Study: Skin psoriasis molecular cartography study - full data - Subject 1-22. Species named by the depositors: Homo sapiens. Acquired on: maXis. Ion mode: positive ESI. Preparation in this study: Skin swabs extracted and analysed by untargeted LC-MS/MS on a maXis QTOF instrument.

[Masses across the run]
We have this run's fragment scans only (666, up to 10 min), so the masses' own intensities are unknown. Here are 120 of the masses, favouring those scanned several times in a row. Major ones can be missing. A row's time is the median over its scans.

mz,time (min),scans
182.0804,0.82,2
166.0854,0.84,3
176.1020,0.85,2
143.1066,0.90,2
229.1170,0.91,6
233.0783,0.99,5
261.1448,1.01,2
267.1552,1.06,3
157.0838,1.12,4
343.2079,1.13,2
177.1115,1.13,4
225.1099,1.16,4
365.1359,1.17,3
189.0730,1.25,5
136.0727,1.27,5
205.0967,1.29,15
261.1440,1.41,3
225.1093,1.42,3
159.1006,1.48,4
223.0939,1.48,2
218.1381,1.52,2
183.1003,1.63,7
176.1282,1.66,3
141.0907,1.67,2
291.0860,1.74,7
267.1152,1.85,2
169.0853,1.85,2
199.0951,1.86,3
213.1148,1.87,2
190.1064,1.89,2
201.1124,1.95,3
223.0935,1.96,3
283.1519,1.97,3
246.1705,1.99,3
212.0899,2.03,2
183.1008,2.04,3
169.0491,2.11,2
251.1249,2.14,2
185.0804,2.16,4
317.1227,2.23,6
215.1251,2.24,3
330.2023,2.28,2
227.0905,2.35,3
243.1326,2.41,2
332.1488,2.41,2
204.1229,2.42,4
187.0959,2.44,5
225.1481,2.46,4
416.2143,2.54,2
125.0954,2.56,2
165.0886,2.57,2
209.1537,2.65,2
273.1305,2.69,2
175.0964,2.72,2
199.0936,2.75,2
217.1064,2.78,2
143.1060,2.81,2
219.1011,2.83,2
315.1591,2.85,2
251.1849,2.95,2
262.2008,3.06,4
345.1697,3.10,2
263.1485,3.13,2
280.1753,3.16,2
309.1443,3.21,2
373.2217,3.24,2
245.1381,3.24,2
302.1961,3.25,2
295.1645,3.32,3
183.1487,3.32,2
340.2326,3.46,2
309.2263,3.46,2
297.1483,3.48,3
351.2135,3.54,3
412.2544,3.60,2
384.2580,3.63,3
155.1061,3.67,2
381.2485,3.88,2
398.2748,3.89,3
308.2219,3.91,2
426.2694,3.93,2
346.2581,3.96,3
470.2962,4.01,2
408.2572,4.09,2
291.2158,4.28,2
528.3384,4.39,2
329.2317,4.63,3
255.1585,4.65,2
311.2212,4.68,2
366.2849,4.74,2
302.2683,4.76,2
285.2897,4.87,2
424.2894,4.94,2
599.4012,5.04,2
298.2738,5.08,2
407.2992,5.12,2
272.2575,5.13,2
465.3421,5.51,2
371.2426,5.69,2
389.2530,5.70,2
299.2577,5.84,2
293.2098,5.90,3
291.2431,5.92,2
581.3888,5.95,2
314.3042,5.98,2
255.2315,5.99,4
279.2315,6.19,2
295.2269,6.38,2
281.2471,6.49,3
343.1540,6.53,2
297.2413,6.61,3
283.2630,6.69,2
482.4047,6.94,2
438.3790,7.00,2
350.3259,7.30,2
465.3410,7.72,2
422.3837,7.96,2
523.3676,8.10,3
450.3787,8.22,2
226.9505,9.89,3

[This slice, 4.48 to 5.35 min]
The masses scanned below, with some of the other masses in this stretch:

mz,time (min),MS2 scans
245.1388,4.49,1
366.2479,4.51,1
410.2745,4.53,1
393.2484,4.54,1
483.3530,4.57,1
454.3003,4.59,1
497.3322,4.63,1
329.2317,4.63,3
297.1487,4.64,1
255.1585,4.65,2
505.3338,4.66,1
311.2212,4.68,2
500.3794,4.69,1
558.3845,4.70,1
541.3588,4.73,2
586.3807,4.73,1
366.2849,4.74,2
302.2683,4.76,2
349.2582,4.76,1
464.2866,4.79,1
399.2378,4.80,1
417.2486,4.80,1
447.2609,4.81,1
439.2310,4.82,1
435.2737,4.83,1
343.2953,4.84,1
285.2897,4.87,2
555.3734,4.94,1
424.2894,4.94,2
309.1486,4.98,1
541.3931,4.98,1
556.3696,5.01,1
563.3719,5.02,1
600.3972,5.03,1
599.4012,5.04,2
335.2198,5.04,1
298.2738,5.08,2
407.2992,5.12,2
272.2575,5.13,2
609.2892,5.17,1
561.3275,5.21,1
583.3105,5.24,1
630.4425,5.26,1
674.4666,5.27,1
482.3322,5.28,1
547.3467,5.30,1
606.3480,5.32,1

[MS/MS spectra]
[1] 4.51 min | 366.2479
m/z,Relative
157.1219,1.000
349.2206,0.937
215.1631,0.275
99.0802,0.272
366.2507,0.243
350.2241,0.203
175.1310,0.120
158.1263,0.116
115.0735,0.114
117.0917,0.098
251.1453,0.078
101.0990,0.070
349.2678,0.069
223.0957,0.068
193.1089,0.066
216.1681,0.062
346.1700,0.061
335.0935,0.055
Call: Likely formula C17H32O7 ([M+NH4]+, ion C17H36NO7+). Estimated probability 0.93.
Peak formulas, by exact mass:
99.0802 C6H11O+
117.0917 C6H13O2+
157.1219 C9H17O2+
215.1631 C12H23O3+ (loss of C5H13NO4)
349.2206 C17H33O7+ (loss of NH3)
366.2507 precursor

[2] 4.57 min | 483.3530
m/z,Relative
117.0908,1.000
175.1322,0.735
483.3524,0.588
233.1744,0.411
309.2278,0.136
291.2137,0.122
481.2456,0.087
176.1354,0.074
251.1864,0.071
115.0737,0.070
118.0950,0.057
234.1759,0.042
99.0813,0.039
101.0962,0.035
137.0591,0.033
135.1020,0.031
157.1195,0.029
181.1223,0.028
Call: [M+H]+ of C24H50O9: PPG (8), CC(O)COC(C)COC(C)COC(C)COC(C)COC(C)COC(C)COC(C)CO, or an isomer much like it. Estimated probability 0.90. Likely class: Organooxygen compounds.
Peak formulas, by exact mass:
117.0908 C6H13O2+
175.1322 C9H19O3+
233.1744 C12H25O4+
251.1864 C12H27O5+
309.2278 C15H33O6+ (loss of C9H18O3)
483.3524 precursor
Chance of each structure for C24H50O9 [M+H]+:
PPG (8), CC(O)COC(C)COC(C)COC(C)COC(C)COC(C)COC(C)COC(C)CO (0.46)
CC(O)COC(C)COC(C)COC(C)COCC(C)OCC(C)OCC(C)OCC(C)O (0.06)
OCCCOCCCOCCCOCCCOCCCOCCCOCCCOCCCO (0.06)
other (0.42)

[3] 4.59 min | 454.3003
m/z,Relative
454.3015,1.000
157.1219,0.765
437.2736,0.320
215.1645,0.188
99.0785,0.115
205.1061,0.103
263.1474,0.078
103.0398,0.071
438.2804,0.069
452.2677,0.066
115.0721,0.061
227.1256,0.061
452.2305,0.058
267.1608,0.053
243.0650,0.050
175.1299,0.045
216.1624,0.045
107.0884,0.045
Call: Likely formula C21H40O9 ([M+NH4]+, ion C21H44NO9+). Estimated probability 0.93.
Peak formulas, by exact mass:
103.0398 C4H7O3+
157.1219 C9H17O2+
205.1061 C9H17O5+
215.1645 C12H23O3+
263.1474 C12H23O6+ (loss of C9H21NO3)
437.2736 C21H41O9+ (loss of NH3)
454.3015 precursor

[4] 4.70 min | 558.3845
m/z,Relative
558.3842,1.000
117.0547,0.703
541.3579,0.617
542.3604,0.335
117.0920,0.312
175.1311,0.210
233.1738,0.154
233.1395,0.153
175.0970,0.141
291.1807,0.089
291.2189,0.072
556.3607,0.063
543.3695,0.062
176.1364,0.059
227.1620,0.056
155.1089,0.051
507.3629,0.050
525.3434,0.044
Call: Likely formula C26H52O11 ([M+NH4]+, ion C26H56NO11+). Estimated probability 0.96.
Peak formulas, by exact mass:
117.0547 C5H9O3+
117.0920 C6H13O2+
175.0970 C8H15O4+
233.1395 C11H21O5+
233.1738 C12H25O4+
291.1807 C14H27O6+
291.2189 C18H29NO2+•
541.3579 C26H53O11+ (loss of NH3)
558.3842 precursor

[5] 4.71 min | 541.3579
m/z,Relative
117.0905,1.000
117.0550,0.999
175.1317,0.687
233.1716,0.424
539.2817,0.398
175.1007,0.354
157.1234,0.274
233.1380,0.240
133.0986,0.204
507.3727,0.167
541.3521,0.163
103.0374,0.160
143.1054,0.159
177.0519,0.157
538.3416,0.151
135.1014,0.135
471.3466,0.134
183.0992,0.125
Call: Elutes with scan 4, and together they fit one molecule, C26H52O11, as [M+NH4]+ there and [M+H]+ here. So this ion is probably C26H53O11+.
Peak formulas, by exact mass:
117.0550 C5H9O3+
117.0905 C6H13O2+
135.1014 C6H15O3+
143.1054 C8H15O2+
157.1234 C9H17O2+
175.1317 C9H19O3+
233.1380 C11H21O5+
541.3521 precursor

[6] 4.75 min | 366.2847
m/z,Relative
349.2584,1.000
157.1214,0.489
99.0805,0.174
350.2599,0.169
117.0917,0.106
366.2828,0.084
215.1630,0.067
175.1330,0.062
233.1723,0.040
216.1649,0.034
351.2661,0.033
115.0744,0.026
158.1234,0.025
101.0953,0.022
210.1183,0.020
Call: Likely formula C18H36O6 ([M+NH4]+, ion C18H40NO6+). Estimated probability 0.98.
Peak formulas, by exact mass:
99.0805 C6H11O+
117.0917 C6H13O2+
157.1214 C9H17O2+
175.1330 C9H19O3+ (loss of C9H21NO3)
349.2584 C18H37O6+ (loss of NH3)
366.2828 precursor
Chance of each structure for C18H36O6 [M+NH4]+:
CC1COC(C)COC(C)COC(C)COC(C)COC(C)CO1 (0.09)
1,5,9,13,17,21-hexaoxacyclotetracosane, C1COCCCOCCCOCCCOCCCOCCCOC1 (0.04)
C=CCOCC(C)OCC(C)OCC(C)OCC(C)OCC(C)O (0.03)
other (0.84)

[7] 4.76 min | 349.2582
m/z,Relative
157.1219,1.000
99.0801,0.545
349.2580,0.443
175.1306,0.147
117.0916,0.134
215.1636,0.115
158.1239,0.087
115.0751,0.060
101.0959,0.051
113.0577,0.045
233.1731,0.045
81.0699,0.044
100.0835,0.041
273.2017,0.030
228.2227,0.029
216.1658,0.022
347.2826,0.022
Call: Comes out with scan 6, and together they fit one molecule, C18H36O6, as [M+NH4]+ there and [M+H]+ here. That would make the ion C18H37O6+.
Peak formulas, by exact mass:
81.0699 C6H9+
99.0801 C6H11O+
101.0959 C6H13O+
115.0751 C6H11O2+
117.0916 C6H13O2+
157.1219 C9H17O2+ (loss of C9H20O4)
215.1636 C12H23O3+ (loss of C6H14O3)
233.1731 C12H25O4+ (loss of C6H12O2)
349.2580 precursor

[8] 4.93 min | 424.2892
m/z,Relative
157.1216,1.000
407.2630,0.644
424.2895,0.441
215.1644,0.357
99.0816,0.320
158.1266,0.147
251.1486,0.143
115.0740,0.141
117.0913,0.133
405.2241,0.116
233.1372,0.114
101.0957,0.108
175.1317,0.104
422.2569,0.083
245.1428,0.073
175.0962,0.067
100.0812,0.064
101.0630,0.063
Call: Likely formula C20H38O8 ([M+NH4]+, ion C20H42NO8+). Estimated probability 0.95.
Peak formulas, by exact mass:
101.0957 C6H13O+
115.0740 C6H11O2+
117.0913 C6H13O2+
157.1216 C9H17O2+
175.0962 C8H15O4+
175.1317 C9H19O3+
215.1644 C12H23O3+
233.1372 C11H21O5+ (loss of C9H21NO3)
251.1486 C11H23O6+ (loss of C9H19NO2)
407.2630 C20H39O8+ (loss of NH3)
424.2895 precursor

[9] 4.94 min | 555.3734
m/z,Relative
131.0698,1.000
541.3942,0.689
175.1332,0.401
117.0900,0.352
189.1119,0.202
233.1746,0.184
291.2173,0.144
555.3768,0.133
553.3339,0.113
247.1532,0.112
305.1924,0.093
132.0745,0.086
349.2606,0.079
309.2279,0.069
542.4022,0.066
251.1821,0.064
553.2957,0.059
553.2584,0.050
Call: Likely formula C27H54O11 ([M+H]+, ion C27H55O11+). Estimated probability 0.94.
Peak formulas, by exact mass:
117.0900 C6H13O2+
131.0698 C6H11O3+
175.1332 C9H19O3+
189.1119 C9H17O4+
233.1746 C12H25O4+
247.1532 C12H23O5+
291.2173 C15H31O5+
309.2279 C15H33O6+
349.2606 C18H37O6+
555.3768 precursor
Chance of each structure for C27H54O11 [M+H]+:
CC(O)COC(C)COC(C)COC(C)COC(C)COC(C)COC(C)COC(C)COCCC(=O)O (0.11)
CC(O)COC(C)COC(C)COC(C)COC(C)COC(C)COC(C)COC(C)COC(C)C(=O)O (in silico) (0.05)
CC(O)COC(C)COC(C)COC(C)C(=O)OC(C)COC(C)COC(C)COC(C)COC(C)CO (0.04)
other (0.80)

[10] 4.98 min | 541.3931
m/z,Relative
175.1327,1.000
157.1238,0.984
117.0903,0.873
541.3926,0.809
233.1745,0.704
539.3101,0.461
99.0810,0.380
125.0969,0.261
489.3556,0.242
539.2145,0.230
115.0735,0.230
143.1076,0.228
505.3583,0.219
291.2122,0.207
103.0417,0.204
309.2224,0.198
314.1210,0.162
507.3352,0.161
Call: [M+H]+ of C27H56O10, probably PPG (9), CC(O)COC(C)COC(C)COC(C)COC(C)COC(C)COC(C)COC(C)COC(C)CO.

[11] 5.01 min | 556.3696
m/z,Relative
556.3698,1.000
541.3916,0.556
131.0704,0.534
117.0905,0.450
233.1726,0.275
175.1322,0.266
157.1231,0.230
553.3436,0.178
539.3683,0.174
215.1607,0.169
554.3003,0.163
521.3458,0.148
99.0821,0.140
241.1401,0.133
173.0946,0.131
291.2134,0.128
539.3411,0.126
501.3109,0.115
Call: Neutral losses: NH3 to 539.3411. Small ions: 157.1231 C9H17O2+. No formula scored well. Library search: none.

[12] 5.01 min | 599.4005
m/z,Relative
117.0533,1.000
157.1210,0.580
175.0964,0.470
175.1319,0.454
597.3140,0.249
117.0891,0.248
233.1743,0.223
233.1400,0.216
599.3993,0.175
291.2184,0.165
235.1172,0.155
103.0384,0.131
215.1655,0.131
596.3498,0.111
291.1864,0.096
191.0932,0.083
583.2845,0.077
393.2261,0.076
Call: Ion formula probably C29H59O12+. Estimated probability 0.58.
Peak formulas, by exact mass:
103.0384 C4H7O3+
117.0533 C5H9O3+
157.1210 C9H17O2+
175.0964 C8H15O4+
175.1319 C9H19O3+
215.1655 C12H23O3+
233.1743 C12H25O4+
235.1172 C10H19O6+
291.2184 C15H31O5+
599.3993 precursor

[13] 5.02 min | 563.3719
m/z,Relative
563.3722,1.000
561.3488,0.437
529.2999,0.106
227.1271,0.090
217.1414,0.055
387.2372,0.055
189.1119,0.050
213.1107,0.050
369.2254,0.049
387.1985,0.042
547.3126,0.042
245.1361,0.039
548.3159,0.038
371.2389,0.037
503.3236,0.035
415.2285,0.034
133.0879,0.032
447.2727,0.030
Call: Comes out with scan 10, and the two masses fit one molecule, C27H56O10, as [M+H]+ there and [M+Na]+ here. That would make the ion C27H56NaO10+.

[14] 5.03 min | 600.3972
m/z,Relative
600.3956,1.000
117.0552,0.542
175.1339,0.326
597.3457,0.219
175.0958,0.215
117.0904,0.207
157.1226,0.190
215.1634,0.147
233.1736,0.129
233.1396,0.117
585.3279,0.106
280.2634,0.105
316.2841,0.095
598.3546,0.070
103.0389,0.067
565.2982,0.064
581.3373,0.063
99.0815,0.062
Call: Small ions: 117.0552 C5H9O3+, 103.0389 C4H7O3+, 99.0815 C6H11O+. No formula scored well. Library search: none.

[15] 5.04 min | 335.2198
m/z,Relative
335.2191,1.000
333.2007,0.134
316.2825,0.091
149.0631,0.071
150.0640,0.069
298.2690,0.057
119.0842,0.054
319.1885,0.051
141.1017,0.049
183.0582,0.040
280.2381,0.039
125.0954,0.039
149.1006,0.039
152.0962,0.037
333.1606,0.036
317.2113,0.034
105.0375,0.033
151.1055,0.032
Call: The ion is C20H31O4+. This scan alone may not settle the call.

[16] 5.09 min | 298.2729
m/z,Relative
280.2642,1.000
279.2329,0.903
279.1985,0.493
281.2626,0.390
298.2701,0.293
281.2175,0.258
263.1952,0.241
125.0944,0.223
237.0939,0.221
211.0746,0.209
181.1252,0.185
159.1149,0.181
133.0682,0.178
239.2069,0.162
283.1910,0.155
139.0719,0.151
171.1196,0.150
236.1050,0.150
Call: Ion formula probably C18H36NO2+. Much of the strong signal is not assigned to this ion.

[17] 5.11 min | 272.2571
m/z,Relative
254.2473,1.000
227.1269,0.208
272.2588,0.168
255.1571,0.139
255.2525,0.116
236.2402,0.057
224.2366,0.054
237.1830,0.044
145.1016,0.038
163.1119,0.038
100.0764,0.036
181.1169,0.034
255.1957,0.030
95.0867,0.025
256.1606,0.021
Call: Likely formula C16H33NO2 ([M+H]+, ion C16H34NO2+). This scan alone may not settle the call. Estimated probability 0.75.
Peak formulas, by exact mass:
224.2366 C15H30N+ (loss of CH4O2)
254.2473 C16H32NO+ (loss of H2O)
272.2588 precursor

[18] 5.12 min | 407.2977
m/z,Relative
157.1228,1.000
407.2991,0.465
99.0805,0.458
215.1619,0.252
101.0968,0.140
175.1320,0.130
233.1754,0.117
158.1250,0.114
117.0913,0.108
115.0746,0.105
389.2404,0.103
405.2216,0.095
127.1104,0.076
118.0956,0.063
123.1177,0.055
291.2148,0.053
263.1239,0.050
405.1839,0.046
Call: Likely formula C21H42O7 ([M+H]+, ion C21H43O7+). Estimated probability 0.86. Likely class: Organooxygen compounds.
Peak formulas, by exact mass:
99.0805 C6H11O+
101.0968 C6H13O+
115.0746 C6H11O2+
117.0913 C6H13O2+
123.1177 C9H15+
157.1228 C9H17O2+
175.1320 C9H19O3+
233.1754 C12H25O4+ (loss of C9H18O3)
291.2148 C15H31O5+ (loss of C6H12O2)
407.2991 precursor
Chance of each structure for C21H42O7 [M+H]+:
C=CCOCC(C)OCC(C)OCC(C)OCC(C)OCC(C)OCC(C)O (0.45)
other (0.55)

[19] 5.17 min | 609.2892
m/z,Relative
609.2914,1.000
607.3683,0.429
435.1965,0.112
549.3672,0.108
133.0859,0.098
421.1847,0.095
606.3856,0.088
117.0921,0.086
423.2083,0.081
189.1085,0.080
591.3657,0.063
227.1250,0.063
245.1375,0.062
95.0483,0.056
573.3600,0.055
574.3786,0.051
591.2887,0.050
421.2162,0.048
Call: Small ions: 117.0921 C6H13O2+. No formula scored well. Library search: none.

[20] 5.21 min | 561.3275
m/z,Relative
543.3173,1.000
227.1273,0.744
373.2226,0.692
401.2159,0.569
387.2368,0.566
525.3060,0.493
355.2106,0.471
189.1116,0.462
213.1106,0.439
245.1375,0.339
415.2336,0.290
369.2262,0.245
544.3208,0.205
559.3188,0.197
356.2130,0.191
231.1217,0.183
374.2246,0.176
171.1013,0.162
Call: Ion formula probably C28H49O11+.
Peak formulas, by exact mass:
171.1013 C9H15O3+
189.1116 C9H17O4+
213.1106 C11H17O4+
227.1273 C12H19O4+
231.1217 C11H19O5+
245.1375 C12H21O5+
355.2106 C19H31O6+
369.2262 C20H33O6+ (loss of C8H16O5)
373.2226 C19H33O7+ (loss of C9H16O4)
387.2368 C20H35O7+ (loss of C8H14O4)
401.2159 C20H33O8+ (loss of C8H16O3)
415.2336 C21H35O8+ (loss of C7H14O3)
525.3060 C28H45O9+ (loss of 2 H2O)
543.3173 C28H47O10+ (loss of H2O)

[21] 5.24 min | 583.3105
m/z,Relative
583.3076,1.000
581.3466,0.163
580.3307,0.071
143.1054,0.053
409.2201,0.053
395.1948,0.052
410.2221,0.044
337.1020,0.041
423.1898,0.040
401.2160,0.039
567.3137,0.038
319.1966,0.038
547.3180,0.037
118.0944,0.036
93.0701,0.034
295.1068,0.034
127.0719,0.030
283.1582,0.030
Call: Ion formula probably C28H48NaO11+. Another ion of the same compound would help confirm this.

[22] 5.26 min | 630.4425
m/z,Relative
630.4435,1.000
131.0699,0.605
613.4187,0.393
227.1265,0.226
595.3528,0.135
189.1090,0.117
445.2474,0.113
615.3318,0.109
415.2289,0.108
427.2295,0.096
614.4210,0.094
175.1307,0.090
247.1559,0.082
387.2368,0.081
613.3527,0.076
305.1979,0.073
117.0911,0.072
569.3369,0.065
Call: Neutral losses: NH3 to 613.4187. No formula scored well. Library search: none.

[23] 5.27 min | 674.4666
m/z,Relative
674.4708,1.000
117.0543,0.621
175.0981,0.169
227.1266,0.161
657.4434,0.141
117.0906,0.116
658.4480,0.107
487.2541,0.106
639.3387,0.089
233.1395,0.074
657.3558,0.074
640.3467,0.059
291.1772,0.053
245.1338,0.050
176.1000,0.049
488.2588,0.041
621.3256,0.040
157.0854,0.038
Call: Neutral losses: NH3 to 657.4434. Small ions: 117.0543 C5H9O3+. No formula scored well. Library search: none.

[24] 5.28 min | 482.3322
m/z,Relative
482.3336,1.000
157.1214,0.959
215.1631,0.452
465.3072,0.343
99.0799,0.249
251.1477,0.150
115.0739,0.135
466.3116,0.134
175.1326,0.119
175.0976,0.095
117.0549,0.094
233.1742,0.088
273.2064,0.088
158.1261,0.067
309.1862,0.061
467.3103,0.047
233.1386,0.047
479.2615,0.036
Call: Likely formula C23H44O9 ([M+NH4]+, ion C23H48NO9+). Estimated probability 0.97.
Peak formulas, by exact mass:
99.0799 C6H11O+
117.0549 C5H9O3+
157.1214 C9H17O2+
175.0976 C8H15O4+
175.1326 C9H19O3+
215.1631 C12H23O3+
233.1386 C11H21O5+
233.1742 C12H25O4+
251.1477 C11H23O6+
273.2064 C15H29O4+
465.3072 C23H45O9+ (loss of NH3)
482.3336 precursor
Chance of each structure for C23H44O9 [M+NH4]+:
C=CCOCC(C)OCC(C)OCC(C)OCC(C)OCC(C)OCC(C)OCC(=O)O (in silico) (0.11)
other (0.89)

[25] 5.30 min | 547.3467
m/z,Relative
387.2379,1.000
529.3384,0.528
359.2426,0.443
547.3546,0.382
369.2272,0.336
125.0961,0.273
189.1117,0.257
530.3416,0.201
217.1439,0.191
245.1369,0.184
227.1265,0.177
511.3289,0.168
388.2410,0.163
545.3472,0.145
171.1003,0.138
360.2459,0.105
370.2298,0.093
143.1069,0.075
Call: Ion formula probably C28H51O10+.
Peak formulas, by exact mass:
125.0961 C8H13O+
143.1069 C8H15O2+
171.1003 C9H15O3+
189.1117 C9H17O4+
217.1439 C11H21O4+
227.1265 C12H19O4+
245.1369 C12H21O5+
359.2426 C19H35O6+ (loss of C9H16O4)
369.2272 C20H33O6+ (loss of C8H18O4)
387.2379 C20H35O7+ (loss of C8H16O3)
511.3289 C28H47O8+ (loss of 2 H2O)
529.3384 C28H49O9+ (loss of H2O)

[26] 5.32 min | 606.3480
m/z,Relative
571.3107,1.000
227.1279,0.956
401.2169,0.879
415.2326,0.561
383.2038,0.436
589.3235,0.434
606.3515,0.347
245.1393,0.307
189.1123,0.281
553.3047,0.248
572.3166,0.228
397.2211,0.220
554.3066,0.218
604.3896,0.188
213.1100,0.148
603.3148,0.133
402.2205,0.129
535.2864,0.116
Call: The ion is C29H52NO12+. Estimated probability 0.98. Likely class: Glycerolipids.
Peak formulas, by exact mass:
189.1123 C9H17O4+
227.1279 C12H19O4+
245.1393 C12H21O5+
383.2038 C20H31O7+
397.2211 C21H33O7+
401.2169 C20H33O8+
415.2326 C21H35O8+ (loss of C8H17NO4)
535.2864 C29H43O9+
554.3066 C29H46O10+•
571.3107 C29H47O11+ (loss of H2O + NH3)
589.3235 C29H49O12+ (loss of NH3)
606.3515 precursor

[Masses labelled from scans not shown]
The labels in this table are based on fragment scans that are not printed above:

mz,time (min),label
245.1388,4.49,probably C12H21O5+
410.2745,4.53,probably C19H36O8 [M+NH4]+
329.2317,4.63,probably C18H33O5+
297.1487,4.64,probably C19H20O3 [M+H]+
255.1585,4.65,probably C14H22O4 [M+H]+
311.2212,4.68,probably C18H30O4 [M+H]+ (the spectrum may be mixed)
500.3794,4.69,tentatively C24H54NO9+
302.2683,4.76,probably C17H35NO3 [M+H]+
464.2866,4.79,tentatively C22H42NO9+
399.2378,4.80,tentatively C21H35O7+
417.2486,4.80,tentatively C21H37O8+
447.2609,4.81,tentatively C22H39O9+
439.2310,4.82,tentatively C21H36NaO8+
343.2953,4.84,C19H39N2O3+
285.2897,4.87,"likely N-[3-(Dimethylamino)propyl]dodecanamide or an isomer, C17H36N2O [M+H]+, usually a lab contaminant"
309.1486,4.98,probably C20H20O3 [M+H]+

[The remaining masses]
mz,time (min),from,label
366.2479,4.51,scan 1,probably C17H32O7 [M+NH4]+
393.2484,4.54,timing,probably [M+H]+ of the molecule that gives 410.2745 (C19H36O8)
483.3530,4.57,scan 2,"PPG (8) or an isomer, C24H50O9 [M+H]+, usually a lab contaminant"
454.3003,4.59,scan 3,probably C21H40O9 [M+NH4]+
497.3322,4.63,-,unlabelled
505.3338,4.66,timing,"probably [M+Na]+ of the molecule that gives 483.3530 (PPG (8) or an isomer), usually a lab contaminant"
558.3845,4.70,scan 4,probably C26H52O11 [M+NH4]+
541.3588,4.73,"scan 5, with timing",probably [M+H]+ of the molecule that gives 558.3845 (C26H52O11)
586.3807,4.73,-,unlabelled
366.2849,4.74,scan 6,probably C18H36O6 [M+NH4]+
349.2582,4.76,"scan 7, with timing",probably [M+H]+ of the molecule that gives 366.2849 (C18H36O6)
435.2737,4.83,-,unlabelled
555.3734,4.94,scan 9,probably C27H54O11 [M+H]+
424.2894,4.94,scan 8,probably C20H38O8 [M+NH4]+
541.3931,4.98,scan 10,"likely PPG (9), C27H56O10 [M+H]+, usually a lab contaminant"
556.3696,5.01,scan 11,unlabelled
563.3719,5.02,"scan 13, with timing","probably [M+Na]+ of the molecule that gives 541.3931 (likely PPG (9)), usually a lab contaminant"
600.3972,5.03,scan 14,unlabelled
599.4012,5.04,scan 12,tentatively C29H59O12+
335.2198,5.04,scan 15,probably C20H31O4+
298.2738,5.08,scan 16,tentatively C18H36NO2+ (the spectrum may be mixed)
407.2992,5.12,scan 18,probably C21H42O7 [M+H]+
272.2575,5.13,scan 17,probably C16H33NO2 [M+H]+
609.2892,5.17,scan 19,unlabelled
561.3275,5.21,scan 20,tentatively C28H49O11+
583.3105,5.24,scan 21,tentatively C28H48NaO11+
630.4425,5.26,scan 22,unlabelled
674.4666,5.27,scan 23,unlabelled
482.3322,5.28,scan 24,probably C23H44O9 [M+NH4]+
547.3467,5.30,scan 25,tentatively C28H51O10+
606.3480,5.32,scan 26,C29H52NO12+

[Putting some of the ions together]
- At 4.53 min, 2 masses probably come from one molecule, C19H36O8: 410.2745 [M+NH4]+ and 393.2484 [M+H]+.
- At 4.57 min, 2 masses probably come from one molecule, PPG (8) or an isomer (C24H50O9), usually a lab contaminant: 483.3530 [M+H]+ and 505.3338 [M+Na]+.
- At 4.70 min, 2 masses probably come from one molecule, C26H52O11: 558.3845 [M+NH4]+ and 541.3588 [M+H]+.
- At 4.74 min, 2 masses probably come from one molecule, C18H36O6: 366.2849 [M+NH4]+ and 349.2582 [M+H]+.
- At 4.98 min, 2 masses probably come from one molecule, likely PPG (9) (C27H56O10), usually a lab contaminant: 541.3931 [M+H]+ and 563.3719 [M+Na]+.